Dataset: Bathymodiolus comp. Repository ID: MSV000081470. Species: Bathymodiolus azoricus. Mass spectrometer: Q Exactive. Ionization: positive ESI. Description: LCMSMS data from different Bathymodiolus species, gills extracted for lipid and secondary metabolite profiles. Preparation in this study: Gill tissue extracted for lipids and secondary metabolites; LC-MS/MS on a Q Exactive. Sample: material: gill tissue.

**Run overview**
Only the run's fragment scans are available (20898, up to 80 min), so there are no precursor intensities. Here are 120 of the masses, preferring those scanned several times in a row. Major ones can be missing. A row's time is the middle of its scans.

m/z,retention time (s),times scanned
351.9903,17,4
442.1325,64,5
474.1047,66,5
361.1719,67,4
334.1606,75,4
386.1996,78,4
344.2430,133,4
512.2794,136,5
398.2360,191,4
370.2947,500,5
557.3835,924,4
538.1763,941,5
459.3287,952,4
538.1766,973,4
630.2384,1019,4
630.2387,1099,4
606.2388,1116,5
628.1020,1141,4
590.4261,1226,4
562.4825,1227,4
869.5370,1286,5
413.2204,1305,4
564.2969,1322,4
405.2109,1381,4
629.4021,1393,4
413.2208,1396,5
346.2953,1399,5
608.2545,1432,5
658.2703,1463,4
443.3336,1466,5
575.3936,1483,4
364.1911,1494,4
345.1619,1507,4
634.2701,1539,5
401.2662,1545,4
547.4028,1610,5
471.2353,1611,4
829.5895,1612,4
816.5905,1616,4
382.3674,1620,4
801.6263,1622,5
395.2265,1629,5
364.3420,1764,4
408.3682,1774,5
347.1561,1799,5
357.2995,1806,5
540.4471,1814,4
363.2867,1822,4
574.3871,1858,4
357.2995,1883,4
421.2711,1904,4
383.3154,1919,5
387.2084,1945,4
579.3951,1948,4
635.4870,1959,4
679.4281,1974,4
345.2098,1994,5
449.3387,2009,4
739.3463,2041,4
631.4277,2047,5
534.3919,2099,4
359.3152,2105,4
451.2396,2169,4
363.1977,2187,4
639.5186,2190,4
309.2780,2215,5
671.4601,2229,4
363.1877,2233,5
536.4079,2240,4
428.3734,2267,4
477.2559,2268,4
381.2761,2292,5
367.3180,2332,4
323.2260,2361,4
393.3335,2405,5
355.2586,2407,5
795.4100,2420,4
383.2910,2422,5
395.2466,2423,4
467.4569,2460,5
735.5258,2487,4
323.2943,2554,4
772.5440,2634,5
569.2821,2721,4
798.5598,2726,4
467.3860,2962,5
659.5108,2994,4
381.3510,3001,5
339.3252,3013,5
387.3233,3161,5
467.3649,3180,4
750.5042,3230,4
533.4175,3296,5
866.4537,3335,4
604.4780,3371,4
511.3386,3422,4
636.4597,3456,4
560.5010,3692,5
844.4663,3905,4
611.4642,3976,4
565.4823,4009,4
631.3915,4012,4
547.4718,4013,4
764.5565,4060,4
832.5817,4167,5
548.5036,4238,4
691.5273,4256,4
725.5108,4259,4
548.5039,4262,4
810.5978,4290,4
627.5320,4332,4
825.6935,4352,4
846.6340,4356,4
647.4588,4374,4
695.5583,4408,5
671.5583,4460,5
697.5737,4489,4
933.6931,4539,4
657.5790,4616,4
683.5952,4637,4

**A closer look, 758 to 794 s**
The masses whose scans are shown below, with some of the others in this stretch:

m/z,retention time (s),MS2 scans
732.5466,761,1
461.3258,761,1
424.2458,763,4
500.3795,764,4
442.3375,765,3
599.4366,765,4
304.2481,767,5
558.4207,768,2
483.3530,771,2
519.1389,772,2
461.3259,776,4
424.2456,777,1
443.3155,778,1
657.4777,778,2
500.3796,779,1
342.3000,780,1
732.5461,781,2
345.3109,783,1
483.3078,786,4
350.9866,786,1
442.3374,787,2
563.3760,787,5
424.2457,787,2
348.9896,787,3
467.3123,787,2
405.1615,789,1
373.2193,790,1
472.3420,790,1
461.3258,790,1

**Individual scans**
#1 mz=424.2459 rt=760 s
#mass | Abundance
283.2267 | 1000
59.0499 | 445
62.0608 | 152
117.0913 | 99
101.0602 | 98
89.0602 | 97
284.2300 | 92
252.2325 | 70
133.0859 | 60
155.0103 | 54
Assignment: Lipid: LPE 14:1 (C19H38NO7P, [M+H]+).
Assigned peaks:
- 283.2267 C17H31O3+ (loss of C2H8NO4P)
- 252.2325 C16H30NO+ (loss of C3H9O6P)
- 155.0103 C3H8O5P+
- 133.0859 C6H13O3+
- 117.0913 C6H13O2+
- 101.0602 C5H9O2+
- 89.0602 C4H9O2+
- 62.0608 C2H8NO+
- 59.0499 C3H7O+

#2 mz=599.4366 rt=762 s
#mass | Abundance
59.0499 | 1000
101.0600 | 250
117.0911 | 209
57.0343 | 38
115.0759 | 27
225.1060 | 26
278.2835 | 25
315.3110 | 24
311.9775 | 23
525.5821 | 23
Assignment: [M+H]+ of C30H62O11; a weak lead is CC(O)COC(C)COC(C)COC(C)COC(C)COCC(C)OCC(C)OCC(C)OCC(C)OCC(C)O or something close to it. (p = 0.52). Likely class: Organooxygen compounds.
Assigned peaks:
- 117.0911 C6H13O2+
- 101.0600 C5H9O2+
- 59.0499 C3H7O+

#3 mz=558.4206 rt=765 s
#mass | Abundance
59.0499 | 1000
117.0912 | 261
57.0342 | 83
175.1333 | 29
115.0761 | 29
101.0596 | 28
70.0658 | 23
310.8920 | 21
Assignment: PPG (9), CC(O)COC(C)COC(C)COC(C)COC(C)COC(C)COC(C)COC(C)COC(C)CO or a close isomer (C27H56O10, [M+NH4]+). (p = 0.93). Likely class: Organooxygen compounds.
Assigned peaks:
- 117.0912 C6H13O2+
- 59.0499 C3H7O+
- 57.0342 C3H5O+
Chance of each structure for C27H56O10 [M+NH4]+:
- PPG (9), CC(O)COC(C)COC(C)COC(C)COC(C)COC(C)COC(C)COC(C)COC(C)CO, p=49%
- something else, p=51%

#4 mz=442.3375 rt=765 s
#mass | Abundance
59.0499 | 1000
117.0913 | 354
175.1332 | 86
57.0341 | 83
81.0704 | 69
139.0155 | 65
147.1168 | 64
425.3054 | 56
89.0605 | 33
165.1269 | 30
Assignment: PPG (7), CC(O)COC(C)COC(C)COC(C)COC(C)COC(C)COC(C)CO or a close isomer (C21H44O8, [M+NH4]+). (p = 0.90). Likely class: Organooxygen compounds.
Assigned peaks:
- 175.1332 C9H19O3+
- 147.1168 C11H15+
- 117.0913 C6H13O2+
- 81.0704 C6H9+
- 59.0499 C3H7O+
- 57.0341 C3H5O+
Chance of each structure for C21H44O8 [M+NH4]+:
- PPG (7), CC(O)COC(C)COC(C)COC(C)COC(C)COC(C)COC(C)CO, p=33%
- CC(O)COCC(C)OCC(C)OCC(C)OCC(C)OCC(C)OCC(C)O, p=6%
- something else, p=61%

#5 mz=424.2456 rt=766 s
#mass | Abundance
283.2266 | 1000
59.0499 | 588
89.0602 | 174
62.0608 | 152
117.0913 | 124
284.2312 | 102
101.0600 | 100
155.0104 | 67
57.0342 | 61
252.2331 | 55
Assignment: Level 3: LPE 14:1 | C19H38NO7P | [M+H]+.
Assigned peaks:
- 283.2266 C17H31O3+ (loss of C2H8NO4P)
- 252.2331 C16H30NO+ (loss of C3H9O6P)
- 155.0104 C3H8O5P+
- 117.0913 C6H13O2+
- 101.0600 C5H9O2+
- 89.0602 C4H9O2+
- 62.0608 C2H8NO+
- 59.0499 C3H7O+
- 57.0342 C3H5O+

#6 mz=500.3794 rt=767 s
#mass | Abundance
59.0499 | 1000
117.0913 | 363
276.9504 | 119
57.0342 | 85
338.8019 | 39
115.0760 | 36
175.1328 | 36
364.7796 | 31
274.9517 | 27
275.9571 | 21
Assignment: PPG (8), CC(O)COC(C)COC(C)COC(C)COC(C)COC(C)COC(C)COC(C)CO or a close isomer (C24H50O9, [M+NH4]+). (p = 0.96). Likely class: Organooxygen compounds.
Assigned peaks:
- 117.0913 C6H13O2+
- 59.0499 C3H7O+
- 57.0342 C3H5O+
Chance of each structure for C24H50O9 [M+NH4]+:
- PPG (8), CC(O)COC(C)COC(C)COC(C)COC(C)COC(C)COC(C)COC(C)CO, p=40%
- CC(O)COC(C)COC(C)COC(C)COCC(C)OCC(C)OCC(C)OCC(C)O, p=10%
- something else, p=50%

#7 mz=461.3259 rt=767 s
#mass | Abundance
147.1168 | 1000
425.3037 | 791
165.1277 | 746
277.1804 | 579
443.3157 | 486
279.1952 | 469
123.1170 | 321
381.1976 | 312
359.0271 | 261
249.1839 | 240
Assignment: Ion formula C28H45O5+; adduct and structure open. (p = 0.98).
Assigned peaks:
- 443.3157 C28H43O4+ (loss of H2O)
- 279.1952 C17H27O3+ (loss of C11H18O2)
- 277.1804 C17H25O3+ (loss of C11H20O2)
- 165.1277 C11H17O+
- 147.1168 C11H15+
- 123.1170 C9H15+

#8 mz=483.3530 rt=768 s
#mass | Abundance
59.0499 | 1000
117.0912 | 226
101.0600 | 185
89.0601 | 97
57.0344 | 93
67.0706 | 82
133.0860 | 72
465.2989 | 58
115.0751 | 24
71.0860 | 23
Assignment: Tentative: PPG (8) (C24H50O9, [M+H]+), CC(O)COC(C)COC(C)COC(C)COC(C)COC(C)COC(C)COC(C)CO, or a close isomer.
Assigned peaks:
- 117.0912 C6H13O2+
- 115.0751 C6H11O2+
- 59.0499 C3H7O+
- 57.0344 C3H5O+

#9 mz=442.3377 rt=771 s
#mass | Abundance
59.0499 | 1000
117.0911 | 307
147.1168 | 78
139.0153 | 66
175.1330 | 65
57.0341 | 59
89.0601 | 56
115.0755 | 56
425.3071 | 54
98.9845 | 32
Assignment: PPG (7), CC(O)COC(C)COC(C)COC(C)COC(C)COC(C)COC(C)CO or a close isomer (C21H44O8, [M+NH4]+). (p = 0.90). Likely class: Organooxygen compounds.
Assigned peaks:
- 175.1330 C9H19O3+
- 147.1168 C11H15+
- 117.0911 C6H13O2+
- 115.0755 C6H11O2+
- 89.0601 C4H9O2+
- 59.0499 C3H7O+
- 57.0341 C3H5O+
Chance of each structure for C21H44O8 [M+NH4]+:
- PPG (7), CC(O)COC(C)COC(C)COC(C)COC(C)COC(C)COC(C)CO, p=33%
- CC(O)COCC(C)OCC(C)OCC(C)OCC(C)OCC(C)OCC(C)O, p=6%
- something else, p=61%

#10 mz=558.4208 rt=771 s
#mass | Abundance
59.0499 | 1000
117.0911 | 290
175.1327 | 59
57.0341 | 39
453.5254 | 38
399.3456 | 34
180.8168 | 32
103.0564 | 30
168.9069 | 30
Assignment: PPG (9), CC(O)COC(C)COC(C)COC(C)COC(C)COC(C)COC(C)COC(C)COC(C)CO or a close isomer (C27H56O10, [M+NH4]+). (p = 0.93). Likely class: Organooxygen compounds.
Assigned peaks:
- 175.1327 C9H19O3+
- 117.0911 C6H13O2+
- 59.0499 C3H7O+
Chance of each structure for C27H56O10 [M+NH4]+:
- PPG (9), CC(O)COC(C)COC(C)COC(C)COC(C)COC(C)COC(C)COC(C)COC(C)CO, p=49%
- something else, p=51%

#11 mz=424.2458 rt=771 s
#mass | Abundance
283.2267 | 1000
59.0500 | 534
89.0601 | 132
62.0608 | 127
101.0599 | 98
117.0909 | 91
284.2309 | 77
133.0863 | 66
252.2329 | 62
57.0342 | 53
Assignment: Level 3: LPE 14:1 | C19H38NO7P | [M+H]+.
Assigned peaks:
- 283.2267 C17H31O3+ (loss of C2H8NO4P)
- 252.2329 C16H30NO+ (loss of C3H9O6P)
- 133.0863 C6H13O3+
- 117.0909 C6H13O2+
- 101.0599 C5H9O2+
- 89.0601 C4H9O2+
- 62.0608 C2H8NO+
- 59.0500 C3H7O+
- 57.0342 C3H5O+

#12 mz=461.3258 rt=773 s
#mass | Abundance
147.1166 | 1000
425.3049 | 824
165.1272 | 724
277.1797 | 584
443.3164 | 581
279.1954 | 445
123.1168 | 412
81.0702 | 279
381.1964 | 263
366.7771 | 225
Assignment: Ion formula C28H45O5+; adduct and structure open. (p = 0.98).
Assigned peaks:
- 443.3164 C28H43O4+ (loss of H2O)
- 425.3049 C28H41O3+ (loss of 2 H2O)
- 279.1954 C17H27O3+ (loss of C11H18O2)
- 277.1797 C17H25O3+ (loss of C11H20O2)
- 165.1272 C11H17O+
- 147.1166 C11H15+
- 123.1168 C9H15+
- 81.0702 C6H9+

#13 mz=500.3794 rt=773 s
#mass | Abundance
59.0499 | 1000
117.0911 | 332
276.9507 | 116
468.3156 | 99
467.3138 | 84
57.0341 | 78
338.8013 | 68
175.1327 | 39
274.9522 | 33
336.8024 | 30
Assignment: PPG (8), CC(O)COC(C)COC(C)COC(C)COC(C)COC(C)COC(C)COC(C)CO or a close isomer (C24H50O9, [M+NH4]+). (p = 0.97). Likely class: Organooxygen compounds.
Assigned peaks:
- 117.0911 C6H13O2+
- 59.0499 C3H7O+
- 57.0341 C3H5O+
Chance of each structure for C24H50O9 [M+NH4]+:
- PPG (8), CC(O)COC(C)COC(C)COC(C)COC(C)COC(C)COC(C)COC(C)CO, p=43%
- something else, p=57%

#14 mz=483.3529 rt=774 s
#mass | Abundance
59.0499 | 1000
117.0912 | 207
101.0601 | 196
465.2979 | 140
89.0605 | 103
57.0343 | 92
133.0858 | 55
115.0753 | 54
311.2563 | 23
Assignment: Formula C24H50O9, ion [M+H]+. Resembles PPG (8) (CC(O)COC(C)COC(C)COC(C)COC(C)COC(C)COC(C)COC(C)CO) but not peak for peak; possibly an isomer.
Assigned peaks:
- 117.0912 C6H13O2+
- 115.0753 C6H11O2+
- 59.0499 C3H7O+
- 57.0343 C3H5O+

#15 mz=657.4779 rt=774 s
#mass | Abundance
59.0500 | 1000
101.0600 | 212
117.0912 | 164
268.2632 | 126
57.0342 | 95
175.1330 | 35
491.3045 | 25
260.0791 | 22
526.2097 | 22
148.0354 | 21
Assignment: Best structure, with high confidence: PPG (11), CC(O)COC(C)COC(C)COC(C)COC(C)COC(C)COC(C)COC(C)COC(C)COC(C)COC(C)CO (C33H68O12, [M+H]+). (p = 0.91).
Assigned peaks:
- 117.0912 C6H13O2+
- 101.0600 C5H9O2+
- 59.0500 C3H7O+
- 57.0342 C3H5O+
Chance of each structure for C33H68O12 [M+H]+:
- PPG (11), CC(O)COC(C)COC(C)COC(C)COC(C)COC(C)COC(C)COC(C)COC(C)COC(C)COC(C)CO, p=91%
- something else, p=9%

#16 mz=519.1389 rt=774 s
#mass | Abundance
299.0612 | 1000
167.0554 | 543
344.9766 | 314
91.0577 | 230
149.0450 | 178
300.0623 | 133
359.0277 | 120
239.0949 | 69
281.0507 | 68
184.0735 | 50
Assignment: Reads as siloxane background ion. (p = 0.95)

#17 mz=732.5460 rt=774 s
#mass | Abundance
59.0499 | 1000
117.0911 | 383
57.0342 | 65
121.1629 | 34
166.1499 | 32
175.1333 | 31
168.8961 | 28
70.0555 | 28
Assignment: Best structure, with high confidence: PPG (12), CC(O)COC(C)COC(C)COC(C)COC(C)COC(C)COC(C)COC(C)COC(C)COC(C)COC(C)COC(C)CO (C36H74O13, [M+NH4]+). (p = 0.94).
Assigned peaks:
- 117.0911 C6H13O2+
- 59.0499 C3H7O+
- 57.0342 C3H5O+
Chance of each structure for C36H74O13 [M+NH4]+:
- PPG (12), CC(O)COC(C)COC(C)COC(C)COC(C)COC(C)COC(C)COC(C)COC(C)COC(C)COC(C)COC(C)CO, p=94%
- something else, p=6%

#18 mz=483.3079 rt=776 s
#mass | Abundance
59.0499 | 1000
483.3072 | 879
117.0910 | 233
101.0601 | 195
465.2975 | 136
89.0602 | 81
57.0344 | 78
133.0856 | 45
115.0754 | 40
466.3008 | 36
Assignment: Ion formula C28H44NaO5+; adduct and structure open. Another ion of the same compound would help confirm this. (p = 0.95).
Assigned peaks:
- 483.3072 precursor
- 465.2975 C28H42NaO4+ (loss of H2O)
- 117.0910 C6H13O2+
- 101.0601 C5H9O2+
- 59.0499 C3H7O+
- 57.0344 C3H5O+

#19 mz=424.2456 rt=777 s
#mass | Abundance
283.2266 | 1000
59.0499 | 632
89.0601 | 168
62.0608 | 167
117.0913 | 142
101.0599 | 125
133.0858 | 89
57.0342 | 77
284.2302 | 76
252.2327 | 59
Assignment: lysophosphatidylethanolamine; LPE 14:1; C19H38NO7P; [M+H]+.
Assigned peaks:
- 283.2266 C17H31O3+ (loss of C2H8NO4P)
- 252.2327 C16H30NO+ (loss of C3H9O6P)
- 133.0858 C6H13O3+
- 117.0913 C6H13O2+
- 101.0599 C5H9O2+
- 89.0601 C4H9O2+
- 62.0608 C2H8NO+
- 59.0499 C3H7O+
- 57.0342 C3H5O+

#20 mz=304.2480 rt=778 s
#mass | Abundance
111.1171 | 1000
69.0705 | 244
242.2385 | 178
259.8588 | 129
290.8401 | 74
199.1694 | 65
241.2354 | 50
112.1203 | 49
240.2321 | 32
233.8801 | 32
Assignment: [M+NH4]+ of C16H30O4; best candidate, uncertain: 2,2,4-Trimethyl-1,3-pentadienol diisobutyrate, CC(C)C(=O)OCC(C)(C)C(OC(=O)C(C)C)C(C)C. (p = 0.69).
Assigned peaks:
- 199.1694 C12H23O2+ (loss of C4H11NO2)
- 111.1171 C8H15+ (loss of C8H19NO4)
- 69.0705 C5H9+
Chance of each structure for C16H30O4 [M+NH4]+:
- 2,2,4-Trimethyl-1,3-pentadienol diisobutyrate, CC(C)C(=O)OCC(C)(C)C(OC(=O)C(C)C)C(C)C, p=69%
- (3-butanoyloxy-2,2,4-trimethylpentyl) butanoate, CCCC(=O)OCC(C)(C)C(OC(=O)CCC)C(C)C, p=5%
- something else, p=26%

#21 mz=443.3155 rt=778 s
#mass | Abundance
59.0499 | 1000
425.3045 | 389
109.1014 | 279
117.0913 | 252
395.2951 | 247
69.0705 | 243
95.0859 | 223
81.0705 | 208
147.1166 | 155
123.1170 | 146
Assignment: Ion formula C28H43O4+; adduct and structure open. (p = 1.00).
Assigned peaks:
- 425.3045 C28H41O3+ (loss of H2O)
- 395.2951 C27H39O2+ (loss of CH4O2)
- 147.1166 C11H15+
- 123.1170 C9H15+
- 117.0913 C6H13O2+
- 109.1014 C8H13+
- 95.0859 C7H11+
- 81.0705 C6H9+
- 69.0705 C5H9+
- 59.0499 C3H7O+

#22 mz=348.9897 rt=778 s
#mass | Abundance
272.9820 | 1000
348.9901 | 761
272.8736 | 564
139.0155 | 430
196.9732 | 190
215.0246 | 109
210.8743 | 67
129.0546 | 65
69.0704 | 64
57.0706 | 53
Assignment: Likely Tris(1-chloro-2-propyl)phosphate, CC(CCl)OP(=O)(OC(C)CCl)OC(C)CCl or a close isomer (C9H18Cl3O4P, [M+Na]+).

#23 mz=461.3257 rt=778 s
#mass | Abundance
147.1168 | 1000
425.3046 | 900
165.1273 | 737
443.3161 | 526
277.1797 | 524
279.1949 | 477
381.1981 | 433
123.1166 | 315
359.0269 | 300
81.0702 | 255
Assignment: Ion formula C28H45O5+; adduct and structure open. (p = 0.98).
Assigned peaks:
- 443.3161 C28H43O4+ (loss of H2O)
- 425.3046 C28H41O3+ (loss of 2 H2O)
- 277.1797 C17H25O3+ (loss of C11H20O2)
- 165.1273 C11H17O+
- 147.1168 C11H15+
- 123.1166 C9H15+
- 81.0702 C6H9+

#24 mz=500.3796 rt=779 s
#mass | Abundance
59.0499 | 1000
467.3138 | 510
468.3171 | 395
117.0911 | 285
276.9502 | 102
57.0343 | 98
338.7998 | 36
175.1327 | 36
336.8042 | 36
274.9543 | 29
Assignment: PPG (8), CC(O)COC(C)COC(C)COC(C)COC(C)COC(C)COC(C)COC(C)CO or a close isomer (C24H50O9, [M+NH4]+). (p = 0.97). Likely class: Organooxygen compounds.
Assigned peaks:
- 117.0911 C6H13O2+
- 59.0499 C3H7O+
- 57.0343 C3H5O+
Chance of each structure for C24H50O9 [M+NH4]+:
- PPG (8), CC(O)COC(C)COC(C)COC(C)COC(C)COC(C)COC(C)COC(C)CO, p=44%
- something else, p=56%

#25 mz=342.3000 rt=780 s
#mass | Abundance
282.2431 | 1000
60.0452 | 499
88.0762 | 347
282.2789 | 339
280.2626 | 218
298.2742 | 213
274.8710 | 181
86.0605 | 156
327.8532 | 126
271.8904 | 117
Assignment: Ion formula C20H40NO3+; adduct and structure open. (p = 0.98).
Assigned peaks:
- 298.2742 C18H36NO2+ (loss of C2H4O)
- 282.2789 C18H36NO+ (loss of C2H4O2)
- 282.2431 C17H32NO2+ (loss of C3H8O)
- 88.0762 C4H10NO+
- 86.0605 C4H8NO+
- 60.0452 C2H6NO+

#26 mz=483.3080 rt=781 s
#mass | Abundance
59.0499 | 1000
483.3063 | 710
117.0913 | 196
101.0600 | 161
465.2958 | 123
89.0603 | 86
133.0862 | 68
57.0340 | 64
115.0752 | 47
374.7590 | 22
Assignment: Candidate ion formulas, none certain: C23H48O8P+ 0.70; C28H44NaO5+ 0.19; C25H43N2O7+ 0.11. Top candidate: [M+H]+ of C23H47O8P. Under C23H48O8P+: peaks explained: 133.0862 C6H13O3+, 117.0913 C6H13O2+, 115.0752 C6H11O2+, 101.0600 C5H9O2+, 89.0603 C4H9O2+, 59.0499 C3H7O+, 57.0340 C3H5O+.

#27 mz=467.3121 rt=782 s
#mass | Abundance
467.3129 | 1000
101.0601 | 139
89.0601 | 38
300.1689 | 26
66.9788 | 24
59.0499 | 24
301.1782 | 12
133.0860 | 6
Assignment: Small ions: 101.0601 C5H9O2+, 89.0601 C4H9O2+, 59.0499 C3H7O+.

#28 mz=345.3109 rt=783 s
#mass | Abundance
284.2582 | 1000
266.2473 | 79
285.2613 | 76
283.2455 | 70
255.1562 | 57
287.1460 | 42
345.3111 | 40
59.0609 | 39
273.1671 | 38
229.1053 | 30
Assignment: Candidate ion formulas, none certain: C19H41N2O3+ 0.27.

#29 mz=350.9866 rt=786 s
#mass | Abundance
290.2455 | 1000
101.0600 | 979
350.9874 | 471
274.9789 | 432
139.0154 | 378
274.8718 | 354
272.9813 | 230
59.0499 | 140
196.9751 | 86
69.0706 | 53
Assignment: Small ions: 101.0600 C5H9O2+, 69.0706 C5H9+, 59.0499 C3H7O+.

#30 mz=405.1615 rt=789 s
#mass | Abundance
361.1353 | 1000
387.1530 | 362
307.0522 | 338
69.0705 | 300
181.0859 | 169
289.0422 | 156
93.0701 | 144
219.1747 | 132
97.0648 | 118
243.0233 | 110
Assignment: Precursor loses H2O to 387.1530. Candidate ion formulas, none certain: C15H25N4O9+ 0.68. Top candidate: [M+H]+ of C15H24N4O9. Under C15H25N4O9+: fragment formulas: 387.1530 C15H23N4O8+, 361.1353 C13H21N4O8+, 307.0522 C8H11N4O9+, 289.0422 C8H9N4O8+, 181.0859 C10H13O3+, 97.0648 C6H9O+, 93.0701 C7H9+, 69.0705 C5H9+.

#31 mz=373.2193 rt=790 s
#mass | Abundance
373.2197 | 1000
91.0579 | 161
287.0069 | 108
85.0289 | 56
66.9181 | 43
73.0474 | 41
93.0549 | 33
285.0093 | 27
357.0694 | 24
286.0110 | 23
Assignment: Small ions: 93.0549 C3H9O3+, 85.0289 C4H5O2+.

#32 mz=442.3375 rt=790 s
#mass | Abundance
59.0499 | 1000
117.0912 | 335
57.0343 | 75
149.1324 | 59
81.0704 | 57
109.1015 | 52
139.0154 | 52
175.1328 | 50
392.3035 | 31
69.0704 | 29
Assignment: Likely PPG (7), CC(O)COC(C)COC(C)COC(C)COC(C)COC(C)COC(C)CO or a close isomer (C21H44O8, [M+NH4]+). (p = 0.89).
Assigned peaks:
- 175.1328 C9H19O3+
- 149.1324 C11H17+
- 117.0912 C6H13O2+
- 109.1015 C8H13+
- 81.0704 C6H9+
- 59.0499 C3H7O+
- 57.0343 C3H5O+
Chance of each structure for C21H44O8 [M+NH4]+:
- PPG (7), CC(O)COC(C)COC(C)COC(C)COC(C)COC(C)COC(C)CO, p=33%
- CC(O)COCC(C)OCC(C)OCC(C)OCC(C)OCC(C)OCC(C)O, p=6%
- something else, p=61%

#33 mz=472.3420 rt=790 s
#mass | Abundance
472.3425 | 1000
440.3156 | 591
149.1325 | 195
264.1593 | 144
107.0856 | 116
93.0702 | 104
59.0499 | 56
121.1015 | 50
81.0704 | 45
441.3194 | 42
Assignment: Ion formula C29H46NO4+; adduct and structure open. (p = 0.94).
Assigned peaks:
- 472.3425 precursor
- 440.3156 C28H42NO3+ (loss of CH4O)
- 264.1593 C15H22NO3+
- 149.1325 C11H17+
- 121.1015 C9H13+
- 107.0856 C8H11+
- 93.0702 C7H9+
- 81.0704 C6H9+
- 59.0499 C3H7O+

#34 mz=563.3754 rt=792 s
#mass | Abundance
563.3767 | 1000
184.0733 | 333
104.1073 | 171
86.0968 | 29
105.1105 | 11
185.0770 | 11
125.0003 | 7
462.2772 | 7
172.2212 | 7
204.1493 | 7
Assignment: Small ions: 104.1073 C5H14NO+, 86.0968 C5H12N+.

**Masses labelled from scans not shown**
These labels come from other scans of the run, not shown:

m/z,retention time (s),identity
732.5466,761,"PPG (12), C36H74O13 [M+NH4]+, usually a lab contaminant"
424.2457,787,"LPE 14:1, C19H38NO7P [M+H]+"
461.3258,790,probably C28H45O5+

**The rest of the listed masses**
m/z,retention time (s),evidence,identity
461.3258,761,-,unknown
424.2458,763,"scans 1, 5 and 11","LPE 14:1, C19H38NO7P [M+H]+"
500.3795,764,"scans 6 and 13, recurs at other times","PPG (8) or an isomer, C24H50O9 [M+NH4]+, usually a lab contaminant (perhaps background, or a peak's tail)"
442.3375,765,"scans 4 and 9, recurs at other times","PPG (7) or an isomer, C21H44O8 [M+NH4]+, usually a lab contaminant (perhaps background, or a peak's tail)"
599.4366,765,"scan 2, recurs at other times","tentatively CC(O)COC(C)COC(C)COC(C)COC(C)COCC(C)OCC(C)OCC(C)OCC(C)OCC(C)O or an isomer, C30H62O11 [M+H]+, usually a lab contaminant (perhaps background, or a peak's tail)"
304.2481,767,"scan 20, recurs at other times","tentatively 2,2,4-Trimethyl-1,3-pentadienol diisobutyrate, C16H30O4 [M+NH4]+, usually a lab contaminant (perhaps background, or a peak's tail)"
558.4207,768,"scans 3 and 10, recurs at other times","PPG (9) or an isomer, C27H56O10 [M+NH4]+, usually a lab contaminant (perhaps background, or a peak's tail)"
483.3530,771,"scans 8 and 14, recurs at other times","tentatively PPG (8) or an isomer, C24H50O9 [M+H]+, usually a lab contaminant (perhaps background, or a peak's tail)"
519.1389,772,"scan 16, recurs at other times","probably a siloxane background ion (perhaps background, or a peak's tail)"
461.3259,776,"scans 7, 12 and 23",C28H45O5+
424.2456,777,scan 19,"LPE 14:1, C19H38NO7P [M+H]+"
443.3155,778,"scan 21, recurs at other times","C28H43O4+ (perhaps background, or a peak's tail)"
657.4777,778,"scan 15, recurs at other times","PPG (11), C33H68O12 [M+H]+, usually a lab contaminant (perhaps background, or a peak's tail)"
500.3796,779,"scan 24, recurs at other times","PPG (8) or an isomer, C24H50O9 [M+NH4]+, usually a lab contaminant (perhaps background, or a peak's tail)"
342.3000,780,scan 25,C20H40NO3+
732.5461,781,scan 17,"PPG (12), C36H74O13 [M+NH4]+, usually a lab contaminant"
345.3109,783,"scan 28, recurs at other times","unknown (perhaps background, or a peak's tail)"
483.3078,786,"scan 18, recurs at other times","probably C28H44NaO5+ (perhaps background, or a peak's tail)"
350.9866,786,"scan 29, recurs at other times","unknown (perhaps background, or a peak's tail)"
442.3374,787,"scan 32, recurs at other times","likely PPG (7) or an isomer, C21H44O8 [M+NH4]+, usually a lab contaminant (perhaps background, or a peak's tail)"
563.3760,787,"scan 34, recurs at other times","unknown (perhaps background, or a peak's tail)"
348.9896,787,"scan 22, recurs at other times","likely Tris(1-chloro-2-propyl)phosphate or an isomer, C9H18Cl3O4P [M+Na]+, usually a lab contaminant (perhaps background, or a peak's tail)"
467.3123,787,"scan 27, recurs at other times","unknown (perhaps background, or a peak's tail)"
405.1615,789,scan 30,unknown
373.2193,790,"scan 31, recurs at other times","unknown (perhaps background, or a peak's tail)"
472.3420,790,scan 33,C29H46NO4+